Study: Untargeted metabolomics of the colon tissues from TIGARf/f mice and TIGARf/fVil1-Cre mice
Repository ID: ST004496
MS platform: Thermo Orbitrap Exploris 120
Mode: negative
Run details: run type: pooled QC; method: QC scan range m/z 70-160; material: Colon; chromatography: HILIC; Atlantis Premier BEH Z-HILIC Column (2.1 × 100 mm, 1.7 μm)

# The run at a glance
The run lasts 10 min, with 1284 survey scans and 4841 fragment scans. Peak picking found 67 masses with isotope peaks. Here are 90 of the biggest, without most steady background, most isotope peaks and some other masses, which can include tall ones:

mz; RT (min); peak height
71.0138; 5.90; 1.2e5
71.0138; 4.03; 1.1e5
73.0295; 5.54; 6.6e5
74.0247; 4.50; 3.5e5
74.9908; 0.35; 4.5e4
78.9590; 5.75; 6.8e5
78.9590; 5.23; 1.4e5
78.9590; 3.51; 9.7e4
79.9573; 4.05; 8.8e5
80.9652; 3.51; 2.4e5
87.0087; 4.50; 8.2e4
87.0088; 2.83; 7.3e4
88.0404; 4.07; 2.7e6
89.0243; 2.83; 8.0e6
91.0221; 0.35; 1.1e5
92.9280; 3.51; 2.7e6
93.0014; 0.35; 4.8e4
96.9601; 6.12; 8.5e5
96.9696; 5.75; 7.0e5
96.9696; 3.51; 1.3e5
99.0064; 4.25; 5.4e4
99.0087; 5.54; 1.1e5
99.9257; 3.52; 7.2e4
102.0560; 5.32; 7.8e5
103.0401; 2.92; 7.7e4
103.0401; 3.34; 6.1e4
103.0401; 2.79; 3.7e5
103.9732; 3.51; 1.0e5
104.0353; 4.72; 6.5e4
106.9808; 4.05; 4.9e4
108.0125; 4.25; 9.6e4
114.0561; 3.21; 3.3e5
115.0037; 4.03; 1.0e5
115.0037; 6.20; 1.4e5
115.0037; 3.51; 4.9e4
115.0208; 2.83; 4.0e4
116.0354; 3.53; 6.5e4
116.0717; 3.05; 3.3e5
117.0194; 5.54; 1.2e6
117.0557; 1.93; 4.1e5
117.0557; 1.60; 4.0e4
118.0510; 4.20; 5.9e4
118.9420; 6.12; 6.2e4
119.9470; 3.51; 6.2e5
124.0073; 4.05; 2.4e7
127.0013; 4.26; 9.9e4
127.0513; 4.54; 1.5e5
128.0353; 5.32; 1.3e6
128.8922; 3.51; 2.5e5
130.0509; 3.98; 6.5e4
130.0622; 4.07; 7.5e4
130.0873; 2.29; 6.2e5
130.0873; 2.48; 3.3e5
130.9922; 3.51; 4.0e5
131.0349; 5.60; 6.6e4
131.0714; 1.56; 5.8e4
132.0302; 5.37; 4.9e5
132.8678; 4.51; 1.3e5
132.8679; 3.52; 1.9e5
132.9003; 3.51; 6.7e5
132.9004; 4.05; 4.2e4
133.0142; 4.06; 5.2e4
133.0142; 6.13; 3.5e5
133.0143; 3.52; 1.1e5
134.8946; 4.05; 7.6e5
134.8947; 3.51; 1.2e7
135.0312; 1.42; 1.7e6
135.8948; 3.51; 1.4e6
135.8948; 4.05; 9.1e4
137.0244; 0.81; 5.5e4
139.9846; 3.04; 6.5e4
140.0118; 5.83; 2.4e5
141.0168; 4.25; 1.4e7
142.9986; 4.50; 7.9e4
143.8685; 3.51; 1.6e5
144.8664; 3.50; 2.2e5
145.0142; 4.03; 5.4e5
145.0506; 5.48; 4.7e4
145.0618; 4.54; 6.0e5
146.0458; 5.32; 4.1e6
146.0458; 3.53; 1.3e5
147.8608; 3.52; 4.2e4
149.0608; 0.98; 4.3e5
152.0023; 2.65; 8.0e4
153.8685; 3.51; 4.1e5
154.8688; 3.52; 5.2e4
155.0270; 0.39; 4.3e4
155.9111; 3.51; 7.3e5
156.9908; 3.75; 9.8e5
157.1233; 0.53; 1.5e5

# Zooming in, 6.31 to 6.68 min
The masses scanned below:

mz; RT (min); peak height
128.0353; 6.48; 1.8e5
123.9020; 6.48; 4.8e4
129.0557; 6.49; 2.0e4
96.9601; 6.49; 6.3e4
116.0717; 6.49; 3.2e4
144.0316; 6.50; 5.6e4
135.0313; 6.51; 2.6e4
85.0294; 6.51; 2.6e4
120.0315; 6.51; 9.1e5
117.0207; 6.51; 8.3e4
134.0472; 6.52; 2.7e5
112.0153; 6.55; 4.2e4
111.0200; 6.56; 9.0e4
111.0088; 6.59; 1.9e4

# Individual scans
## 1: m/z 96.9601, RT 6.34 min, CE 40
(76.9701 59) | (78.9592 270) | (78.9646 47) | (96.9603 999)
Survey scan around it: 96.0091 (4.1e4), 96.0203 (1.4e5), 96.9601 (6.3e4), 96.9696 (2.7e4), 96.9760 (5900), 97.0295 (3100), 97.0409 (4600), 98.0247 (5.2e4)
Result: Reads as inorganic or metal-containing ion. (p = 0.80)

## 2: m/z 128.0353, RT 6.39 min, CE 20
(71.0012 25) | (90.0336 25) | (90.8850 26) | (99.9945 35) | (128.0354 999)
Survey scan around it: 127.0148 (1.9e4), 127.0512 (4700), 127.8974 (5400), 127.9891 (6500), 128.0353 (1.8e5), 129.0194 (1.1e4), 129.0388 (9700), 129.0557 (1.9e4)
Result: Composition C5H6NO3-; not identified further.

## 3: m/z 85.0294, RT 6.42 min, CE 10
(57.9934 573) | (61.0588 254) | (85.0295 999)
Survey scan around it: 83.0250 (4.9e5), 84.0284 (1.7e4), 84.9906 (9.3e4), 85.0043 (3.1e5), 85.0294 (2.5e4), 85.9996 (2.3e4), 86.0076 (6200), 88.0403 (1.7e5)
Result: Composition C4H5O2-; not identified further. May be an in-source fragment. The spectrum may be mixed.

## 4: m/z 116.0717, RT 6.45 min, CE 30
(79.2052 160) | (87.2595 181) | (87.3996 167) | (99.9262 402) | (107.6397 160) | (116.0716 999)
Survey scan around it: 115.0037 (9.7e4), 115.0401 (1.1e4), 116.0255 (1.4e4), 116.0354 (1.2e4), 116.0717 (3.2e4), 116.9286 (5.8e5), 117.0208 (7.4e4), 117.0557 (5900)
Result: Ion formula probably C5H10NO2-. A better scan would help confirm this. The spectrum may be mixed.

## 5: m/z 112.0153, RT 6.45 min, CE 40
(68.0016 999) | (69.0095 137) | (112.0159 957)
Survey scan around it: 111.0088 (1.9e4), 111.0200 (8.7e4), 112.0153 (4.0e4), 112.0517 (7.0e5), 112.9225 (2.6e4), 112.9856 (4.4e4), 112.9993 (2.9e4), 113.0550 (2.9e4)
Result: Likely formula C3H3N3O2 ([M-H]-, ion C3H2N3O2-). (p = 0.98).
Peak formulas, by exact mass:
m/z 68.0016 C2N2O-•
m/z 69.0095 C2HN2O- (loss of HNCO)
m/z 112.0159 C3H2N3O2- precursor

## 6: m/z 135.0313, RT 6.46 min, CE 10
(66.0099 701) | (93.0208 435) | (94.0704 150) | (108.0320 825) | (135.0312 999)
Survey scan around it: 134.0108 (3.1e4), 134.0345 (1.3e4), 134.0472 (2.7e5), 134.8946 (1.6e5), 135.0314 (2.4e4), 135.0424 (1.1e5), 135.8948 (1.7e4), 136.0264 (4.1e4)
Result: Composition C5H3N4O-; not identified further. (p = 1.00) The spectrum may be mixed.

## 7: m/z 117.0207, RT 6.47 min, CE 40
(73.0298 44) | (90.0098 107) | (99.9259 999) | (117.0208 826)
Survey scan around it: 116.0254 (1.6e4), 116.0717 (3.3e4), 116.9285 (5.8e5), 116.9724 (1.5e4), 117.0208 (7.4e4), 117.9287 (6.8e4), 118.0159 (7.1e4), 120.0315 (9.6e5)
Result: Reads as inorganic or metal-containing ion. (p = 0.80) The spectrum may be mixed.

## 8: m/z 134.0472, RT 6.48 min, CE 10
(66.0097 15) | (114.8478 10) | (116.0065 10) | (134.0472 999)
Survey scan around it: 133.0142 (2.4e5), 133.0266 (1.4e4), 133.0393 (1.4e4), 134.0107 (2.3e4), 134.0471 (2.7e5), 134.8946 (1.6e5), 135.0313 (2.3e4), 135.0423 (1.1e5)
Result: Composition C5H4N5-; not identified further.

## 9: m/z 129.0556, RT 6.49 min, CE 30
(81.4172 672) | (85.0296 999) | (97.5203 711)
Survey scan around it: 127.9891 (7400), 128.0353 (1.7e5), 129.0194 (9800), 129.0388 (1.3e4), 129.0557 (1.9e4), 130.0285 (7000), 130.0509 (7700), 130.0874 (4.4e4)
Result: Ion formula probably C6H9O3-. A better scan would help confirm this. The spectrum may be mixed.

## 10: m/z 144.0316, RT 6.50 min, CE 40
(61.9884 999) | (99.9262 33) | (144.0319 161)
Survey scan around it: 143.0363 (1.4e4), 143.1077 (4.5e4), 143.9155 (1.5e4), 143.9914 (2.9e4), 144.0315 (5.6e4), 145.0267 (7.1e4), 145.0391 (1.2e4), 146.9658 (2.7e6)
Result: Ion formula probably C6H2N5-. Some main peaks are unassigned, so the spectrum may be mixed. The spectrum may be mixed.

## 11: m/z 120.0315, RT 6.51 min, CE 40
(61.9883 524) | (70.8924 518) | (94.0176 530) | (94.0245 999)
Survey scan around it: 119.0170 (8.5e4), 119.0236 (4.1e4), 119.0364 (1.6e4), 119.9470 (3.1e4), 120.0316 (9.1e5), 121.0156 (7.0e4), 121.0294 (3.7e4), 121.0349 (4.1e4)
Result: Composition C4H2N5-; not identified further. A better scan would help confirm this. Some main peaks are unassigned, so the spectrum may be mixed.

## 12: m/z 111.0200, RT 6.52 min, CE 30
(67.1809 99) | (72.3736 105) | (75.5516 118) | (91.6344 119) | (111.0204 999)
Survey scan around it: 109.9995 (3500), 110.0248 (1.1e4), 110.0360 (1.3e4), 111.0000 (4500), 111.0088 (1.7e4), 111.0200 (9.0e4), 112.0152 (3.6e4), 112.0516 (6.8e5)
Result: Composition C4H3N2O2-; not identified further. A better scan would help confirm this.

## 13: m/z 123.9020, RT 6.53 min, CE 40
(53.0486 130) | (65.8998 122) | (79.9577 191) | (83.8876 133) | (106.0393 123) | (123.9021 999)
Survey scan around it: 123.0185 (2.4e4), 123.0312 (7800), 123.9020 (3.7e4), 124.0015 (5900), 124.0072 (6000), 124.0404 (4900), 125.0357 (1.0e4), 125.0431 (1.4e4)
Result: Reads as inorganic or metal-containing ion. (p = 0.65)

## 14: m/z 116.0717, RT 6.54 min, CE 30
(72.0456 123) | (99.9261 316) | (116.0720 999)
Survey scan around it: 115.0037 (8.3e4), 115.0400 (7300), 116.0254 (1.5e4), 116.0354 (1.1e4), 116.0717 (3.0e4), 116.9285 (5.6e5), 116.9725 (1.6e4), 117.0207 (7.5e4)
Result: Ion formula probably C5H10NO2-. The spectrum may be mixed.

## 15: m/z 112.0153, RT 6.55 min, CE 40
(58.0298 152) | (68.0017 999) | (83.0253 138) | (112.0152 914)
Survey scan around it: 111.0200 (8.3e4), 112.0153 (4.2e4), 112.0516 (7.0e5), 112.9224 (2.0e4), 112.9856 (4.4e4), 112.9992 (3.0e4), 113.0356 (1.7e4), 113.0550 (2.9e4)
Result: Likely formula C3H3N3O2 ([M-H]-, ion C3H2N3O2-). (p = 0.97).
Peak formulas, by exact mass:
m/z 68.0017 C2N2O-•
m/z 112.0152 C3H2N3O2- precursor

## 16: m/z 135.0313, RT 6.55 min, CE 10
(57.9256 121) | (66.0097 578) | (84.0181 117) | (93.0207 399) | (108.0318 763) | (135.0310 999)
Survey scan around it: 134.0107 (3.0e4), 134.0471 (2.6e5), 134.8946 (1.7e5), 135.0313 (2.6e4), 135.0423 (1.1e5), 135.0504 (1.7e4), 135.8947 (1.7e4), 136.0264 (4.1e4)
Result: Composition C5H3N4O-; not identified further. The spectrum may be mixed.

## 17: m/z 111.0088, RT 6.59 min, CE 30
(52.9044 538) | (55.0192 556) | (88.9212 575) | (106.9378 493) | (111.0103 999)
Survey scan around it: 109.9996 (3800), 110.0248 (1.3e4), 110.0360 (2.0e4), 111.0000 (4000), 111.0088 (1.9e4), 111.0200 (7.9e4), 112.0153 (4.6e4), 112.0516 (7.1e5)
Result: Likely formula C5H4O3 ([M-H]-, ion C5H3O3-). The spectrum may be mixed.

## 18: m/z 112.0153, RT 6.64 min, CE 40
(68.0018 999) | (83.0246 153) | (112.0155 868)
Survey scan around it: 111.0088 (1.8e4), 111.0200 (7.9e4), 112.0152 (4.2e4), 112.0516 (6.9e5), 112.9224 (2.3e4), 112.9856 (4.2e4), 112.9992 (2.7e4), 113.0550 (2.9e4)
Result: Composition C3H2N3O2-; not identified further. (p = 0.99).
Peak formulas, by exact mass:
m/z 68.0018 C2N2O-•
m/z 112.0155 C3H2N3O2- precursor

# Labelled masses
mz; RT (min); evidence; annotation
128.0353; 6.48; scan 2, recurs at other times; probably C5H6NO3- (perhaps background, or a peak's tail)
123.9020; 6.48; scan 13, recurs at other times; probably an inorganic or metal-containing ion (perhaps background, or a peak's tail)
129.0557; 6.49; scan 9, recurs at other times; tentatively C6H9O3- (the spectrum may be mixed) (perhaps background, or a peak's tail)
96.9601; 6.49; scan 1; probably an inorganic or metal-containing ion
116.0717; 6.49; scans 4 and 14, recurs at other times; tentatively C5H10NO2- (the spectrum may be mixed) (perhaps background, or a peak's tail)
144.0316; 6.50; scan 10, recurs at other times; tentatively C6H2N5- (the spectrum may be mixed) (perhaps background, or a peak's tail)
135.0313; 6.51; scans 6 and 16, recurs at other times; C5H3N4O- (the spectrum may be mixed) (perhaps background, or a peak's tail)
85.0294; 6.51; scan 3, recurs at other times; probably C4H5O2- (the spectrum may be mixed) (perhaps background, or a peak's tail)
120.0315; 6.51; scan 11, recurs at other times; probably C4H2N5- (the spectrum may be mixed) (perhaps background, or a peak's tail)
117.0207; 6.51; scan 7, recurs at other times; probably an inorganic or metal-containing ion (perhaps background, or a peak's tail)
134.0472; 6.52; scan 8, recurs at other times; probably C5H4N5- (perhaps background, or a peak's tail)
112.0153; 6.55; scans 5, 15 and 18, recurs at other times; probably C3H3N3O2 [M-H]- (perhaps background, or a peak's tail)
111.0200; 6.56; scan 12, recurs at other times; probably C4H3N2O2- (perhaps background, or a peak's tail)
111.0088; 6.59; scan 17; probably C5H4O3 [M-H]- (the spectrum may be mixed)